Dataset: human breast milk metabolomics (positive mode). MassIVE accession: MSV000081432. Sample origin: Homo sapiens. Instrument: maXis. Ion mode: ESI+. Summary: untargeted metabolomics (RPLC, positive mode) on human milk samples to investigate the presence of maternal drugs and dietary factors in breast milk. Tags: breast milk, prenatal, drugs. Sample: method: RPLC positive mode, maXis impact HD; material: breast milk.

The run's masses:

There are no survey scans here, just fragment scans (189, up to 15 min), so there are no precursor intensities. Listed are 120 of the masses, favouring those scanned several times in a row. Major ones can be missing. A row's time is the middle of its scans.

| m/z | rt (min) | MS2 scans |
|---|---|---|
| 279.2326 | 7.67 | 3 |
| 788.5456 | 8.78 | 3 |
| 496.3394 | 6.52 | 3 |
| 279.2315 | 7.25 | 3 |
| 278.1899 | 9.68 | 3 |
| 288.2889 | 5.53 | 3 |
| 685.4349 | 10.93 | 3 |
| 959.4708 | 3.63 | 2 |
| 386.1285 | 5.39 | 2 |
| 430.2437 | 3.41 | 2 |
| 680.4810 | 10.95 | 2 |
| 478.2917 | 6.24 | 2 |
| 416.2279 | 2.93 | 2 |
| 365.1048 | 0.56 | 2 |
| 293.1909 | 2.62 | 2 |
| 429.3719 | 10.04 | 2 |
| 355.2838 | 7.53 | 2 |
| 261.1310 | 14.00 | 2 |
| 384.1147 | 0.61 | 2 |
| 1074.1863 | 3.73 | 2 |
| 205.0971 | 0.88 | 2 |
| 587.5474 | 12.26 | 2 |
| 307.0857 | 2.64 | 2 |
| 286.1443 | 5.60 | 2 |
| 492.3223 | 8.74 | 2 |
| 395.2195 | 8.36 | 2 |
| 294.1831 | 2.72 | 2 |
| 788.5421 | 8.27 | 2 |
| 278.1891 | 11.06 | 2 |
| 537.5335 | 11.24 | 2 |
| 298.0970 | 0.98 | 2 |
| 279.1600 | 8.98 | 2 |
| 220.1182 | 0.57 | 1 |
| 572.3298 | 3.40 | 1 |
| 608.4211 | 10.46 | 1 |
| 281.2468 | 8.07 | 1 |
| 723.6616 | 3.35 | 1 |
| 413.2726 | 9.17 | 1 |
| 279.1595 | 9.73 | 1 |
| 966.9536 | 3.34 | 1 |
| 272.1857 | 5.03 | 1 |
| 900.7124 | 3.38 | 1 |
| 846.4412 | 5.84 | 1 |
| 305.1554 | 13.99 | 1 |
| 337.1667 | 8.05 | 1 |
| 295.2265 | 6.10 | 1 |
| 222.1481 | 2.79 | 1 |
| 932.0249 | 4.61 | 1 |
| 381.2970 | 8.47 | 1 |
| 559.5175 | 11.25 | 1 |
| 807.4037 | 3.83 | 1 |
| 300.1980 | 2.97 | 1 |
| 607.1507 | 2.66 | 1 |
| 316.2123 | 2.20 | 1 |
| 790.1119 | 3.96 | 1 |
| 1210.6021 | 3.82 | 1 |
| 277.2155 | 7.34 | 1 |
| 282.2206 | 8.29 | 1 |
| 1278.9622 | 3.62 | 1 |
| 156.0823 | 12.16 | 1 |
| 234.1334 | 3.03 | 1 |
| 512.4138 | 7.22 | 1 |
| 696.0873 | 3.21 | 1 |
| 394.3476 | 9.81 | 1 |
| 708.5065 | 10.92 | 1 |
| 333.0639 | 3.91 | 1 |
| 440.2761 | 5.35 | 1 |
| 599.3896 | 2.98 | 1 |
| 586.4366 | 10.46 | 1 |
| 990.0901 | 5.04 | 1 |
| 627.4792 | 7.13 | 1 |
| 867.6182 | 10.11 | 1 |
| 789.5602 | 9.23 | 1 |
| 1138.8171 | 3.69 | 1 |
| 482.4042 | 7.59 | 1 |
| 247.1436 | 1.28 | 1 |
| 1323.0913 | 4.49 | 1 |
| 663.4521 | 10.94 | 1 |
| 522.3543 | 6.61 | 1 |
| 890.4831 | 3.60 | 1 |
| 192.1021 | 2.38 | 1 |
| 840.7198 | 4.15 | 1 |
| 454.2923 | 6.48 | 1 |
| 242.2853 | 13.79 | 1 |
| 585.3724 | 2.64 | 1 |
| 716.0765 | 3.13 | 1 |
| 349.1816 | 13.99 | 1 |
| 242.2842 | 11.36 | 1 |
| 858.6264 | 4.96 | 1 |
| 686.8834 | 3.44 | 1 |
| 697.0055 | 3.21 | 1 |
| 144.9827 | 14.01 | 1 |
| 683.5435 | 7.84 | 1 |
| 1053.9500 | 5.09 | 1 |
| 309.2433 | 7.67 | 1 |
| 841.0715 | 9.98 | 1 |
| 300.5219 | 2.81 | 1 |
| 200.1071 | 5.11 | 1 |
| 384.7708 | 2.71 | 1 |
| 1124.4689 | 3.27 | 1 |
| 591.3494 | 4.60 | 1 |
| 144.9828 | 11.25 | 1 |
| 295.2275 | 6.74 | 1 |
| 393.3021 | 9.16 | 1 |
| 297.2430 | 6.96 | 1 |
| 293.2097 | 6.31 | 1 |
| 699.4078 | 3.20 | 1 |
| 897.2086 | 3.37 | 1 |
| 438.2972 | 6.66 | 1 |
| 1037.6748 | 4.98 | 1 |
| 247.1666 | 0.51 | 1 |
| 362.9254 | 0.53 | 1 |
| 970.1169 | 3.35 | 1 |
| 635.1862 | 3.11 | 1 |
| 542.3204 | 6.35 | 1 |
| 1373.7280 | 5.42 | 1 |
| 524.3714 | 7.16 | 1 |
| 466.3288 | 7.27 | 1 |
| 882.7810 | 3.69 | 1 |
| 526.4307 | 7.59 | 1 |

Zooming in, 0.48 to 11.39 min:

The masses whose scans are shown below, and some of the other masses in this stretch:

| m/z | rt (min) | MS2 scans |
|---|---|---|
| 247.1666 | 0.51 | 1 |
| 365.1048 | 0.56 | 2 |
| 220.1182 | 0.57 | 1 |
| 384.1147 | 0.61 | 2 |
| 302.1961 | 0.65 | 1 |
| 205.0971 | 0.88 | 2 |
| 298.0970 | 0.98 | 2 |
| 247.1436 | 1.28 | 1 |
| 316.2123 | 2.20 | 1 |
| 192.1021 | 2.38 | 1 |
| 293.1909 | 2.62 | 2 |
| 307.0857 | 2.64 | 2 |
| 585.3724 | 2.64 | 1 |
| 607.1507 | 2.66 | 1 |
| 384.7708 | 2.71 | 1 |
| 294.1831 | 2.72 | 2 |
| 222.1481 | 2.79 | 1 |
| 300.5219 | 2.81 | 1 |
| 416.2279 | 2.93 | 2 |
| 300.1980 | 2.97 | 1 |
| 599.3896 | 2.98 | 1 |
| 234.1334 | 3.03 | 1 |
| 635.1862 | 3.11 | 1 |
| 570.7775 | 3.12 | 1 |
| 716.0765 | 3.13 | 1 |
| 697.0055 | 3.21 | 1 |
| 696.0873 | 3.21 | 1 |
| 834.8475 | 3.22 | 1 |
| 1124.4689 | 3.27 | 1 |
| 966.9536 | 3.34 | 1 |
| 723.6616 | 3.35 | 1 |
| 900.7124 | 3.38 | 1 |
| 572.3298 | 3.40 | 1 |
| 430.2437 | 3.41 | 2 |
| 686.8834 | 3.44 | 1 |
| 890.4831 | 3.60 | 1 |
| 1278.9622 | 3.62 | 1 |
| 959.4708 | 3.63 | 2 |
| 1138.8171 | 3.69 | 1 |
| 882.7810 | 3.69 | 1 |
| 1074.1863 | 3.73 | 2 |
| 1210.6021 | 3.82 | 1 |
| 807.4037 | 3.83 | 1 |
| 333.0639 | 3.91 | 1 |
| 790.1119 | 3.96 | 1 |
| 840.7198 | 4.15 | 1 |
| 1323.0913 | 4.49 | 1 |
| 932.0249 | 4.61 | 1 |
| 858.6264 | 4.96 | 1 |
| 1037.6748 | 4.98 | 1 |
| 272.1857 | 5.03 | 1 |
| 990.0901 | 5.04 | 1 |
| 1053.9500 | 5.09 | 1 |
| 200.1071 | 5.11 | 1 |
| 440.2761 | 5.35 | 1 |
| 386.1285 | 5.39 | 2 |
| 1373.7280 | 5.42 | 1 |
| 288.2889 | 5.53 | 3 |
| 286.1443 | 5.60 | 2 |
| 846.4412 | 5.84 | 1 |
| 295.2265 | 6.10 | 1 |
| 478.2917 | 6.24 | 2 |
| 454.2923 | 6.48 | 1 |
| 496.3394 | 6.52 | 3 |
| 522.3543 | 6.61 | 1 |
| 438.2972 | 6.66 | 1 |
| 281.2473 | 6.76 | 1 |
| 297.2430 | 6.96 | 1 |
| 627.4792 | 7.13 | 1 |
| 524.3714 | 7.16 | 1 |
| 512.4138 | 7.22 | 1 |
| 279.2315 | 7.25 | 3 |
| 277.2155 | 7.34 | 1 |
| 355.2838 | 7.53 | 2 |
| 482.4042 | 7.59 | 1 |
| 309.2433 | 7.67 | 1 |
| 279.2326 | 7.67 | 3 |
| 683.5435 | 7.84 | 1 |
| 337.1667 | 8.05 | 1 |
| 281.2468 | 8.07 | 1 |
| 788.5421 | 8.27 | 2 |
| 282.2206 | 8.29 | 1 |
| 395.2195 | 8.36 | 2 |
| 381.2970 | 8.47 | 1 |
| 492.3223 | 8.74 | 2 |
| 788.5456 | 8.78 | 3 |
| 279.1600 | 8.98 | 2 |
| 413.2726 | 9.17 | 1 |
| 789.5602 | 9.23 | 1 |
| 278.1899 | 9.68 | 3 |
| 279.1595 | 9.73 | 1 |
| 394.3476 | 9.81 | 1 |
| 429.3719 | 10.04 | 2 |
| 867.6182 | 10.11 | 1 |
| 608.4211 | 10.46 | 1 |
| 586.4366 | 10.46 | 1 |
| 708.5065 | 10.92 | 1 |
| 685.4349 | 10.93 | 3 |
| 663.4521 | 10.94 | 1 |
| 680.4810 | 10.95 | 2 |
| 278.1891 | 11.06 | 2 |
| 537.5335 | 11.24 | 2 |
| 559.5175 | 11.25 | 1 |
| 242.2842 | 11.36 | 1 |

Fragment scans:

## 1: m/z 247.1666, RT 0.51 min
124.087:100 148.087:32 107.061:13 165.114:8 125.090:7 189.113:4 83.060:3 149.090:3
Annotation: Best ion formula, uncertain: C12H19N6+.
Peak assignments: 189.113 = C10H13N4+; 165.114 = C8H13N4+; 148.087 = C8H10N3+; 124.087 = C6H10N3+; 107.061 = C6H7N2+

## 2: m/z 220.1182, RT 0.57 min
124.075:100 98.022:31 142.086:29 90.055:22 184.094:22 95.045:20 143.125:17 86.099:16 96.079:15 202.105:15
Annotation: Likely formula C9H17NO5 ([M+H]+, ion C9H18NO5+).
Peak assignments: 142.086 = C7H12NO2+; 124.075 = C7H10NO+; 90.055 = C3H8NO2+
Ranked candidates for C9H17NO5 [M+H]+: 0.38 pantothenic acid, CC(C)(CO)C(O)C(=O)NCCC(=O)O; 0.05 CC(=O)NC1C(C)OC(CO)C(O)C1O; 0.03 CC(=O)OC(CO)C1CC(O)C(CO)N1 (in silico); 0.54 other

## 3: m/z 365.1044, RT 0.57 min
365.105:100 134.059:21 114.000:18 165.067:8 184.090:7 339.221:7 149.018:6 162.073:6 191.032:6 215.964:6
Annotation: Best ion formula, uncertain: C12H22NaO11+. A better scan would help confirm this.

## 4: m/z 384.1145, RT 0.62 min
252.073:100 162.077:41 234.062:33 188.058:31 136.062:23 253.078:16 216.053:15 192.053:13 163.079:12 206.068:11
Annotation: C14H17N5O8, [M+H]+: S-N6-succinyladenosine or an isomer (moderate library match). C1(O)C(O)C(CO)OC1n1cnc2c(NC(CC(=O)O)C(=O)O)ncnc21. Compound class: Nucleosides, nucleotides, and analogues > Purine nucleosides.
Peak assignments: 252.073 = C9H10N5O4+; 216.053 = C9H6N5O2+; 192.053 = C7H6N5O2+

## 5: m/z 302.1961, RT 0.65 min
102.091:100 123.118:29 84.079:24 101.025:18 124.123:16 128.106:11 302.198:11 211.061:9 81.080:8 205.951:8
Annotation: Best ion formula, uncertain: C15H28NO5+.
Peak assignments: 302.198 = precursor; 128.106 = C7H14NO+; 123.118 = C9H15+; 102.091 = C5H12NO+; 101.025 = C4H5O3+; 84.079 = C5H10N+
Ranked candidates for C15H27NO5 [M+H]+: 0.23 CC1(C)CC(OC(=O)CCC(=O)O)CC(C)(C)N1CCO; 0.03 CCON1C(C)(C)CC(OC(=O)CCC(=O)O)CC1(C)C; 0.74 other

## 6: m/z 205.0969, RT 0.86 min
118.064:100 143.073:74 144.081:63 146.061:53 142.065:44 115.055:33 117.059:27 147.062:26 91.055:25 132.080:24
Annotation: Level 3: C11H12N2O2 | [M+H]+ | Tryptophan or isomer | C(=O)(O)C(N)Cc1c[nH]c2ccccc12. Compound class: Indoles and derivatives.
Peak assignments: 146.061 = C9H8NO+; 144.081 = C10H10N+; 142.065 = C10H8N+; 132.080 = C9H10N+; 118.064 = C8H8N+; 115.055 = C9H7+; 91.055 = C7H7+

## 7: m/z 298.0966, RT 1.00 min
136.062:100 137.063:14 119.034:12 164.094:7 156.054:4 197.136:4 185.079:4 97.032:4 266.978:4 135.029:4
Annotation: Likely formula C11H15N5O3S ([M+H]+, ion C11H16N5O3S+).
Peak assignments: 164.094 = C7H10N5+; 136.062 = C5H6N5+; 119.034 = C5H3N4+
Ranked candidates for C11H15N5O3S [M+H]+: 0.28 5'-methylthioadenosine, CSCC1OC(n2cnc3c(N)ncnc32)C(O)C1O; 0.07 CSC1C(O)C(CO)OC1n1cnc2c(N)ncnc21; 0.05 CC1(n2cnc3c(N)ncnc32)OC(CO)C(O)C1S; 0.60 other

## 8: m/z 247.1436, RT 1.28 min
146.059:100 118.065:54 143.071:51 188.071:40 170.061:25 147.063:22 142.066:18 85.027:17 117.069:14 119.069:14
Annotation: Ion formula C14H19N2O2+; adduct and structure open. Class: Carboxylic acids and derivatives.
Peak assignments: 188.071 = C11H10NO2+; 170.061 = C11H8NO+; 146.059 = C9H8NO+; 142.066 = C10H8N+; 118.065 = C8H8N+; 117.069 = C9H9+; 85.027 = C4H5O2+

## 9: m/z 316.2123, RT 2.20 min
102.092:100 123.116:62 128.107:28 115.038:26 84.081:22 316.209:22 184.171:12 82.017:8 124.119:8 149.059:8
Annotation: Best ion formula, uncertain: C16H30NO5+.
Peak assignments: 184.171 = C11H22NO+; 149.059 = C9H9O2+; 128.107 = C7H14NO+; 123.116 = C9H15+; 115.038 = C5H7O3+; 102.092 = C5H12NO+; 84.081 = C5H10N+
Ranked candidates for C16H29NO5 [M+H]+: 0.40 COC(=O)CCC(=O)OCCN1C(C)(C)CC(O)CC1(C)C; 0.60 other

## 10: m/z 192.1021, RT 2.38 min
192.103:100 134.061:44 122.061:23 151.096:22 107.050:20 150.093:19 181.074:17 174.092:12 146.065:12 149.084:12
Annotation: Ion formula C11H14NO2+; adduct and structure open.

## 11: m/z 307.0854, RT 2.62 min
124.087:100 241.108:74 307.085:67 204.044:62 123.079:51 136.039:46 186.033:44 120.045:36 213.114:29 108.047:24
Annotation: Tentatively Cc1cc(C)nc(NS(=O)(=O)c2ccc(NC=O)cc2)n1 (C13H14N4O3S, [M+H]+). Class: Benzene and substituted derivatives.
Peak assignments: 307.085 = precursor; 241.108 = C13H13N4O+; 213.114 = C12H13N4+; 204.044 = C6H10N3O3S+; 186.033 = C6H8N3O2S+; 136.039 = C7H6NO2+; 124.087 = C6H10N3+; 120.045 = C7H6NO+
Ranked candidates for C13H14N4O3S [M+H]+: 0.69 Cc1cc(C)nc(NS(=O)(=O)c2ccc(NC=O)cc2)n1; 0.31 other

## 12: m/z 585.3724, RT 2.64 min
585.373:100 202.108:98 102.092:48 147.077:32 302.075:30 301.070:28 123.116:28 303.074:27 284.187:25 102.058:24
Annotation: Best ion formula, uncertain: C30H53N2O9+. A better scan would help confirm this.
Peak assignments: 585.373 = precursor; 284.187 = C15H26NO4+; 202.108 = C9H16NO4+; 147.077 = C5H11N2O3+; 123.116 = C9H15+; 102.092 = C5H12NO+

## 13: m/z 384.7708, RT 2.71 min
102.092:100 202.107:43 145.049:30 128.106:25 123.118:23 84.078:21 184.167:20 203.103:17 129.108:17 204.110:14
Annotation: Low-mass fragments fit 123.118 C9H15+.

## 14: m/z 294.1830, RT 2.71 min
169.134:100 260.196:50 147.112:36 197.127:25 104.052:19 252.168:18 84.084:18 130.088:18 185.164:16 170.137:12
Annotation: Losses from the precursor: H2S to 260.196.

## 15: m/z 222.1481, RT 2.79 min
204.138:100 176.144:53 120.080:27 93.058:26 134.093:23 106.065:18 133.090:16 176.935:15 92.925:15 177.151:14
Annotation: Ion formula C13H20NO2+; adduct and structure open.
Peak assignments: 204.138 = C13H18NO+; 176.144 = C12H18N+; 120.080 = C8H10N+; 106.065 = C7H8N+

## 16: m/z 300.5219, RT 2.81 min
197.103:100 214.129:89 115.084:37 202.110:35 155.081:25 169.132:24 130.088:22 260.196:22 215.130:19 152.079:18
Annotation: No confident match or formula.

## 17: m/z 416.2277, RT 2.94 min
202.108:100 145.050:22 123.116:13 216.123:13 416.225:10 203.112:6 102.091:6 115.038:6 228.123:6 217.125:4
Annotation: Likely formula C20H33NO8 ([M+H]+, ion C20H34NO8+).
Peak assignments: 416.225 = precursor; 228.123 = C11H18NO4+; 216.123 = C10H18NO4+; 202.108 = C9H16NO4+; 145.050 = C6H9O4+; 123.116 = C9H15+; 115.038 = C5H7O3+; 102.091 = C5H12NO+
Ranked candidates for C20H33NO8 [M+H]+: 0.21 COC(=O)CCC(=O)OC1CC(C)(C)N(CCOC(=O)CCC(=O)O)C(C)(C)C1 (in silico); 0.79 other

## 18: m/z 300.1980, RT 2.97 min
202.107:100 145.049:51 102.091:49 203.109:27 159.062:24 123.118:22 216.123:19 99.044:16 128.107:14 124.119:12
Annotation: Likely magnesium adduct ion: MgC12H31NO4Na+.

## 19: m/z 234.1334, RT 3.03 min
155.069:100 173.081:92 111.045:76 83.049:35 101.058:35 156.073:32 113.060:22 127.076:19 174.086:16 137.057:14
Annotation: Tentatively Lactone G (AA-DEG), O=C1CCCCC(=O)OCCOCCO1 (C10H16O5, [M+NH4]+).
Peak assignments: 173.081 = C8H13O4+; 155.069 = C8H11O3+; 127.076 = C7H11O2+; 113.060 = C6H9O2+; 111.045 = C6H7O2+; 83.049 = C5H7O+
Ranked candidates for C10H16O5 [M+NH4]+: 0.64 Lactone G (AA-DEG), O=C1CCCCC(=O)OCCOCCO1; 0.07 6-O-ethenyl 1-O-(2-hydroxyethyl) hexanedioate, C=COC(=O)CCCCC(=O)OCCO; 0.04 6-(2-ethenoxyethoxy)-6-oxohexanoic acid, C=COCCOC(=O)CCCCC(=O)O; 0.03 8-(2-hydroxyethoxy)-1,4-dioxaspiro[4.5]decan-6-one, O=C1CC(OCCO)CCC12OCCO2; 0.22 other

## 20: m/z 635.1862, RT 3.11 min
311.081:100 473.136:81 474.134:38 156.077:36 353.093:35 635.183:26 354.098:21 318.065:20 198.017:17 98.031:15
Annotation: Tentatively COc1cc(NS(=O)(=O)c2ccc(NC3OC(CO)C(OC4OC(CO)C(O)C(O)C4O)C(O)C3O)cc2)nc(OC)n1 or a related isomer (C24H34N4O14S, [M+H]+). A better scan would help confirm this.
Peak assignments: 635.183 = precursor; 473.136 = C18H25N4O9S+; 311.081 = C12H15N4O4S+; 156.077 = C6H10N3O2+

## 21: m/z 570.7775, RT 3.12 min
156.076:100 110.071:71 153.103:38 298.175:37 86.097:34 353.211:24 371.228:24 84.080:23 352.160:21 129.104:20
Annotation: Low-mass fragments fit 86.097 C5H12N+, 84.080 C5H10N+.

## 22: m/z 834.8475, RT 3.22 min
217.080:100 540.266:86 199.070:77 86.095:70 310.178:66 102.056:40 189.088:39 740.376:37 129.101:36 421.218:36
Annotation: Low-mass fragments fit 102.056 C4H8NO2+, 86.095 C5H12N+.

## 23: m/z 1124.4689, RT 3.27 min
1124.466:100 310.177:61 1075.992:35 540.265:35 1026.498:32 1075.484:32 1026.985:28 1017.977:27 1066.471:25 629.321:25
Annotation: Losses from the precursor: H3PO4 to 1026.498.

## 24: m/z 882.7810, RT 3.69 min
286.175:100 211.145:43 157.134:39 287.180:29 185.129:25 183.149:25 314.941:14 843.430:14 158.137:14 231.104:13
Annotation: No confident match or formula.

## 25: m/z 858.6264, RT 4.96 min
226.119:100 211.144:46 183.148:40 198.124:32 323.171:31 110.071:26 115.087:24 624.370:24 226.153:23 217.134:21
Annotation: Low-mass fragments fit 115.087 C5H11N2O+.

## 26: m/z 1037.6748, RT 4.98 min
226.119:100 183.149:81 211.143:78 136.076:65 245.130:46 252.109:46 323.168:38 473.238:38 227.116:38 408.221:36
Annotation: Unknown.

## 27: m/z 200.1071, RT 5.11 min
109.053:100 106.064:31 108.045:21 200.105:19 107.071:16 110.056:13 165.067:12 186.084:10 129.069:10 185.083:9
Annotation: Likely formula C13H13NO ([M+H]+, ion C13H14NO+).
Peak assignments: 200.105 = precursor; 129.069 = C10H9+; 108.045 = C6H6NO+; 106.064 = C7H8N+
Ranked candidates for C13H13NO [M+H]+: 0.10 p-(p-Toluidino)phenol, Cc1ccc(Nc2ccc(O)cc2)cc1; 0.04 3-(4-methylanilino)phenol, Cc1ccc(Nc2cccc(O)c2)cc1; 0.86 other

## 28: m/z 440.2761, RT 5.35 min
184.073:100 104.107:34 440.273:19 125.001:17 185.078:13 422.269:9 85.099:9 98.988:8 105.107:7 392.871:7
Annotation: Fragments are those of a lysophosphatidylcholine. Mass fits LPC 12:0, C20H42NO7P, as [M+H]+.
Peak assignments: 440.273 = precursor; 422.269 = C20H41NO6P+; 184.073 = C5H15NO4P+; 125.001 = C2H6O4P+; 104.107 = C5H14NO+

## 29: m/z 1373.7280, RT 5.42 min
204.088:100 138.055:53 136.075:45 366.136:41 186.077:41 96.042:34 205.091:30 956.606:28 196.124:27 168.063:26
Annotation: Best ion formula, uncertain: C64H113N2O27S+.
Peak assignments: 204.088 = C8H14NO5+; 186.077 = C8H12NO4+; 138.055 = C7H8NO2+; 136.075 = C8H10NO+
Ranked candidates for C64H112N2O27S [M+H]+: 0.10 SM1a t18:0/20:4, CCCCCC=CCC=CCC=CCC=CCCCC(=O)NC(COC1OC(CO)C(OC2OC(CO)C(OC3OC(CO)C(O)C(OC4OC(CO)C(O)C(O)C4O)C3NC(C)=O)C(OS(=O)(=O)O)C2O)C(O)C1O)C(O)C(O)CCCCCCCCCCCCCC; 0.09 SM1b t18:0/20:4, CCCCCC=CCC=CCC=CCC=CCCCC(=O)NC(COC1OC(CO)C(OC2OC(CO)C(OC3OC(CO)C(O)C(OC4OC(CO)C(O)C(OS(=O)(=O)O)C4O)C3NC(C)=O)C(O)C2O)C(O)C1O)C(O)C(O)CCCCCCCCCCCCCC; 0.81 other

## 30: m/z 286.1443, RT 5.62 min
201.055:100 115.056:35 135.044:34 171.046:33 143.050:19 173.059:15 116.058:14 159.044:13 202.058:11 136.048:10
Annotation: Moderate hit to Piperine, O=C(C=CC=Cc1ccc2c(c1)OCO2)N1CCCCC1; C17H19NO3 as [M+H]+. The formula is firmer than the structure. (Alkaloids and derivatives).
Peak assignments: 201.055 = C12H9O3+; 173.059 = C11H9O2+; 171.046 = C11H7O2+; 159.044 = C10H7O2+; 143.050 = C10H7O+; 135.044 = C8H7O2+; 115.056 = C9H7+

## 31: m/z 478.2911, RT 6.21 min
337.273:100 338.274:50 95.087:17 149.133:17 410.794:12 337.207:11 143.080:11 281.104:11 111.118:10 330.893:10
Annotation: LPE 18:2, C23H44NO7P, [M+H]+; lysophosphatidylethanolamine by its class-specific fragments.
Peak assignments: 337.273 = C21H37O3+; 149.133 = C11H17+; 111.118 = C8H15+; 95.087 = C7H11+

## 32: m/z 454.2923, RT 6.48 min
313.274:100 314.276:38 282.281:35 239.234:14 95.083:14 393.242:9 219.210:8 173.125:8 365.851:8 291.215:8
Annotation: Level 3: LPE 16:0 | C21H44NO7P | [M+H]+.
Peak assignments: 393.242 = C19H38O6P+; 313.274 = C19H37O3+; 282.281 = C18H36NO+; 219.210 = C16H27+

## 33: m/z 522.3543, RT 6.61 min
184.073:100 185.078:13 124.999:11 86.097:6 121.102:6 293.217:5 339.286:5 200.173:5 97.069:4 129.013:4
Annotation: Ion formula C26H53NO7P+; adduct and structure open. Class: Glycerophospholipids.
Peak assignments: 184.073 = C5H15NO4P+; 124.999 = C2H6O4P+; 121.102 = C9H13+; 86.097 = C5H12N+

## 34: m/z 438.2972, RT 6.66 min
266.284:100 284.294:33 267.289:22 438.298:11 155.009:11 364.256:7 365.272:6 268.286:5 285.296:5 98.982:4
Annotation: Likely formula C21H44NO6P ([M+H]+, ion C21H45NO6P+). Class: Glycerophospholipids.
Peak assignments: 438.298 = precursor; 284.294 = C18H38NO+; 266.284 = C18H36N+

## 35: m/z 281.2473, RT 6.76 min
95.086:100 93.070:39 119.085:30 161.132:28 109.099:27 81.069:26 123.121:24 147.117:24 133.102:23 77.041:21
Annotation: Ion formula C18H33O2+; adduct and structure open.
Peak assignments: 147.117 = C11H15+; 133.102 = C10H13+; 119.085 = C9H11+; 95.086 = C7H11+; 93.070 = C7H9+; 81.069 = C6H9+

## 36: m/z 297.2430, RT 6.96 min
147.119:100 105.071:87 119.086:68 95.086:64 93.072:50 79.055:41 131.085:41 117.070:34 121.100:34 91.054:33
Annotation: Ion formula C18H33O3+; adduct and structure open.
Peak assignments: 147.119 = C11H15+; 131.085 = C10H11+; 121.100 = C9H13+; 119.086 = C9H11+; 117.070 = C9H9+; 105.071 = C8H9+; 95.086 = C7H11+; 93.072 = C7H9+; 91.054 = C7H7+; 79.055 = C6H7+

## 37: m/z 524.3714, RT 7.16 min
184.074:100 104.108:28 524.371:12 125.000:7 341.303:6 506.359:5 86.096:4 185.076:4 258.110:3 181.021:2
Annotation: LPC 18:0, C26H54NO7P, [M+H]+; lysophosphatidylcholine by its class-specific fragments. The spectrum gives chain length, not branching or attachment site.
Peak assignments: 524.371 = precursor; 506.359 = C26H53NO6P+; 341.303 = C21H41O3+; 184.074 = C5H15NO4P+; 125.000 = C2H6O4P+; 104.108 = C5H14NO+

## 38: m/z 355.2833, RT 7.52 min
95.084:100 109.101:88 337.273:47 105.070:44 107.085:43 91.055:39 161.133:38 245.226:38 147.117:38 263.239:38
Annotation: Likely formula C21H38O4 ([M+H]+, ion C21H39O4+). Class: Fatty Acyls.
Peak assignments: 337.273 = C21H37O3+; 263.239 = C18H31O+; 245.226 = C18H29+; 161.133 = C12H17+; 147.117 = C11H15+; 109.101 = C8H13+; 107.085 = C8H11+; 105.070 = C8H9+; 95.084 = C7H11+; 91.055 = C7H7+

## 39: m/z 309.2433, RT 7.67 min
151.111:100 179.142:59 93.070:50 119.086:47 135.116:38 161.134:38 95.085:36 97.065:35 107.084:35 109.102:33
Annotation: Ion formula C19H33O3+; adduct and structure open.
Peak assignments: 179.142 = C12H19O+; 161.134 = C12H17+; 151.111 = C10H15O+; 135.116 = C10H15+; 119.086 = C9H11+; 109.102 = C8H13+; 107.084 = C8H11+; 97.065 = C6H9O+; 95.085 = C7H11+; 93.070 = C7H9+

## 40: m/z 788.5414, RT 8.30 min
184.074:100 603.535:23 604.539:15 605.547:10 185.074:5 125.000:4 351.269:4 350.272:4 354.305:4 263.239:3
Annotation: Likely formula C42H78NO10P ([M+H]+, ion C42H79NO10P+). Class: Glycerophospholipids.
Peak assignments: 604.539 = C35H75NO4P+; 603.535 = C39H71O4+; 184.074 = C5H15NO4P+; 125.000 = C2H6O4P+

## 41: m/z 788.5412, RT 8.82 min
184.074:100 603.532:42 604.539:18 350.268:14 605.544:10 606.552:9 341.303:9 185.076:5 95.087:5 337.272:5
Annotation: Likely formula C42H78NO10P ([M+H]+, ion C42H79NO10P+). Class: Glycerophospholipids.
Peak assignments: 604.539 = C35H75NO4P+; 350.268 = C21H36NO3+; 341.303 = C21H41O3+; 337.272 = C21H37O3+; 184.074 = C5H15NO4P+; 95.087 = C7H11+

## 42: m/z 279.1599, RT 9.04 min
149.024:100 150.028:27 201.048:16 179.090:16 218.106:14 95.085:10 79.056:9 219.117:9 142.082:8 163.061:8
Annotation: Ion formula C16H23O4+; adduct and structure open. Class: Benzene and substituted derivatives.
Peak assignments: 149.024 = C8H5O3+; 95.085 = C7H11+

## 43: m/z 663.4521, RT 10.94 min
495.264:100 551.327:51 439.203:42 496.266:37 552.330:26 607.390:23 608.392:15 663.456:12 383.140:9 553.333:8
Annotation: [M+H]+, C42H63O4P, CC(C)(C)c1ccc(OP(=O)(Oc2ccc(C(C)(C)C)cc2C(C)(C)C)Oc2ccc(C(C)(C)C)cc2C(C)(C)C)c(C(C)(C)C)c1, Tris(2,4-di-tert-butylphenyl)phosphate [level 2] Stereochemistry is not determined. Compound class: Organic acids and derivatives / Organic phosphoric acids and derivatives.
Peak assignments: 663.456 = precursor; 607.390 = C38H56O4P+; 551.327 = C34H48O4P+; 495.264 = C30H40O4P+; 439.203 = C26H32O4P+; 383.140 = C22H24O4P+

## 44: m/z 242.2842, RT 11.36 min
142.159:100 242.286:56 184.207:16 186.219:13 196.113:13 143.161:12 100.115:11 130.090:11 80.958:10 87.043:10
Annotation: Ion formula C16H36N+; adduct and structure open. Class: Organonitrogen compounds.
Peak assignments: 242.286 = precursor; 184.207 = C12H26N+; 142.159 = C9H20N+

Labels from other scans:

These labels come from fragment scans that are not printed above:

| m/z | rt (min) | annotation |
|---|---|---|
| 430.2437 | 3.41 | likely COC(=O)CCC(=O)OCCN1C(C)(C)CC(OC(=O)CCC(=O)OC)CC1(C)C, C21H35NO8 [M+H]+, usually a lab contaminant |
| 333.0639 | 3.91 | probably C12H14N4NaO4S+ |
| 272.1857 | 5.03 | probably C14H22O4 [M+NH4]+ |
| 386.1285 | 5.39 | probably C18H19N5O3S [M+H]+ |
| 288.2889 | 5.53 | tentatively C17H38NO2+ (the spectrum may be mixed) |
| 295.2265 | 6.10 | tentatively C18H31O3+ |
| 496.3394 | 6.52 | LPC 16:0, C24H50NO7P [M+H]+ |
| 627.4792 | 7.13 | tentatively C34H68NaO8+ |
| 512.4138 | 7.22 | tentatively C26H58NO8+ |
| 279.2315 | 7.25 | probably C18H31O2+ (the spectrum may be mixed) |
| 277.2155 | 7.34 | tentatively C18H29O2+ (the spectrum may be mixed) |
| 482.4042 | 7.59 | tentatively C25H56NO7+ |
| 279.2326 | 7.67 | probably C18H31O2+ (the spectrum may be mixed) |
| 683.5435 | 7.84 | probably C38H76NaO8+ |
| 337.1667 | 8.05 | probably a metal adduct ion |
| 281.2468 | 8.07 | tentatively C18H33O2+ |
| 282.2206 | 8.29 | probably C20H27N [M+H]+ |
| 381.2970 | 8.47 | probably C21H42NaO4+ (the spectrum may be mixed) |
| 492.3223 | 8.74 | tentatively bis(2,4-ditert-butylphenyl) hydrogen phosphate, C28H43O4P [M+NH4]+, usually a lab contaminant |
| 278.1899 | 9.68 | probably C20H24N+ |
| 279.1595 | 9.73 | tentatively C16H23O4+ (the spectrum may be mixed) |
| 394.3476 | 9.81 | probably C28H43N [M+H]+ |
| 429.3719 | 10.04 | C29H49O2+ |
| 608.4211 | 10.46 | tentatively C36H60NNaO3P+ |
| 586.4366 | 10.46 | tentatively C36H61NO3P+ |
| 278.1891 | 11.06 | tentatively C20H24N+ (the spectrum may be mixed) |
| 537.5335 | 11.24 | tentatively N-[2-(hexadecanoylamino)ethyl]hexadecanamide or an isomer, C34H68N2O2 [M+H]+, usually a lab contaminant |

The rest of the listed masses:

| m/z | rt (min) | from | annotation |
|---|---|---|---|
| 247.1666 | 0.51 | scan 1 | tentatively C12H19N6+ |
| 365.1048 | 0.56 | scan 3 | tentatively C12H22NaO11+ |
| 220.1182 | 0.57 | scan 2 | probably C9H17NO5 [M+H]+ |
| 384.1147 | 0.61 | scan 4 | tentatively S-N6-succinyladenosine or an isomer, C14H17N5O8 [M+H]+ |
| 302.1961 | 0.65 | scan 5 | tentatively C15H28NO5+ |
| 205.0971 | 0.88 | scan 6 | tentatively Tryptophan or an isomer, C11H12N2O2 [M+H]+ |
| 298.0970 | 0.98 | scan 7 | probably C11H15N5O3S [M+H]+ |
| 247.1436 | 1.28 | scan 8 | C14H19N2O2+ |
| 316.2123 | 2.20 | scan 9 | tentatively C16H30NO5+ |
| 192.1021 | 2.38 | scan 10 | probably C11H14NO2+ |
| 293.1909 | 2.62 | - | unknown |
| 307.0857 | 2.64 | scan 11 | tentatively Cc1cc(C)nc(NS(=O)(=O)c2ccc(NC=O)cc2)n1, C13H14N4O3S [M+H]+ |
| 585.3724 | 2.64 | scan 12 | tentatively C30H53N2O9+ |
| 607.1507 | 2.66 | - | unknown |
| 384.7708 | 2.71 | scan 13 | unknown |
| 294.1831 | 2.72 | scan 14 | unknown |
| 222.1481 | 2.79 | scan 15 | C13H20NO2+ |
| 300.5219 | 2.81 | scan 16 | unknown |
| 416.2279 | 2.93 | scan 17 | probably C20H33NO8 [M+H]+ |
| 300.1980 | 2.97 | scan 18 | probably a magnesium adduct ion |
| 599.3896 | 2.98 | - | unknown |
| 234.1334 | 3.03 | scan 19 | tentatively Lactone G (AA-DEG), C10H16O5 [M+NH4]+, usually a lab contaminant |
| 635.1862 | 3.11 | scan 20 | tentatively COc1cc(NS(=O)(=O)c2ccc(NC3OC(CO)C(OC4OC(CO)C(O)C(O)C4O)C(O)C3O)cc2)nc(OC)n1 or an isomer, C24H34N4O14S [M+H]+ |
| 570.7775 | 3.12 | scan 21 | unknown |
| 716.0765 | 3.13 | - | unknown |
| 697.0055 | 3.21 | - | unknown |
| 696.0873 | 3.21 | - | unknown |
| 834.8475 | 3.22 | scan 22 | unknown |
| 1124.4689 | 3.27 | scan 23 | unknown |
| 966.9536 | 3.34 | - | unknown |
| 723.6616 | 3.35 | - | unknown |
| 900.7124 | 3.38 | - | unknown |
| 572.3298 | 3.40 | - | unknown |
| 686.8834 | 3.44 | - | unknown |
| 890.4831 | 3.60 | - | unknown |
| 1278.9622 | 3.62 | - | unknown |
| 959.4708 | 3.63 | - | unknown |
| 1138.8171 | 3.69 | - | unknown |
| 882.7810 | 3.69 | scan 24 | unknown |
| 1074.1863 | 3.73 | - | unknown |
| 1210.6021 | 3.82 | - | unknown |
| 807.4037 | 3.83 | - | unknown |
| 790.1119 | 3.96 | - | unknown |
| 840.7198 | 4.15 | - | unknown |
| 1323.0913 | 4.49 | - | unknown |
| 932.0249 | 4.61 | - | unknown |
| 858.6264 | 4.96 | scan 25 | unknown |
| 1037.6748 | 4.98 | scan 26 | unknown |
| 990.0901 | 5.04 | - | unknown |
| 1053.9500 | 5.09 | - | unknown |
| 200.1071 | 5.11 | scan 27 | probably C13H13NO [M+H]+ |
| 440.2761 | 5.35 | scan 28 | LPC 12:0, C20H42NO7P [M+H]+ |
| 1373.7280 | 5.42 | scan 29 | tentatively C64H113N2O27S+ |
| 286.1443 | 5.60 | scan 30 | tentatively Piperine or an isomer, C17H19NO3 [M+H]+ |
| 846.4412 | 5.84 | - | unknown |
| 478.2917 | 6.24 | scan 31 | LPE 18:2, C23H44NO7P [M+H]+ |
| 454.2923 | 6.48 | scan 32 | LPE 16:0, C21H44NO7P [M+H]+ |
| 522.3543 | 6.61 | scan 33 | C26H53NO7P+ |
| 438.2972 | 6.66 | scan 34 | probably C21H44NO6P [M+H]+ |
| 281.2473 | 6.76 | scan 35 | C18H33O2+ |
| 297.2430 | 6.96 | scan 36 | C18H33O3+ |
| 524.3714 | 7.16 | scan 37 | LPC 18:0, C26H54NO7P [M+H]+ |
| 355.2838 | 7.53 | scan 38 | probably C21H38O4 [M+H]+ |
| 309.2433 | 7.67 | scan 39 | C19H33O3+ |
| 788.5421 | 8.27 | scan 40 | probably C42H78NO10P [M+H]+ |
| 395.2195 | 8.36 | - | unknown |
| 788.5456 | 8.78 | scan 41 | probably C42H78NO10P [M+H]+ |
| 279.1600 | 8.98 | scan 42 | C16H23O4+ |
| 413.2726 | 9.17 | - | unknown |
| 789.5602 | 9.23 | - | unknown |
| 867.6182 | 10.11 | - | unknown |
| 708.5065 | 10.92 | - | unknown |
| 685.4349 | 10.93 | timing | probably [M+Na]+ of the molecule that gives 663.4521 (putatively Tris(2,4-di-tert-butylphenyl)phosphate), usually a lab contaminant |
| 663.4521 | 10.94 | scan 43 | putatively Tris(2,4-di-tert-butylphenyl)phosphate, C42H63O4P [M+H]+, usually a lab contaminant |
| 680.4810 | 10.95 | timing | probably [M+NH4]+ of the molecule that gives 663.4521 (putatively Tris(2,4-di-tert-butylphenyl)phosphate), usually a lab contaminant |
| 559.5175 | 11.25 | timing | probably [M+Na]+ of the molecule that gives 537.5335 (tentatively N-[2-(hexadecanoylamino)ethyl]hexadecanamide or an isomer), usually a lab contaminant |
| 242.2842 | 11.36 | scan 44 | C16H36N+ |

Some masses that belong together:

- At 10.94 min, 3 masses probably come from one molecule, putatively Tris(2,4-di-tert-butylphenyl)phosphate (C42H63O4P), usually a lab contaminant: 663.4521 [M+H]+, 685.4349 [M+Na]+ and 680.4810 [M+NH4]+.
- At 11.24 min, 2 masses probably come from one molecule, tentatively N-[2-(hexadecanoylamino)ethyl]hexadecanamide or an isomer (C34H68N2O2), usually a lab contaminant: 537.5335 [M+H]+ and 559.5175 [M+Na]+.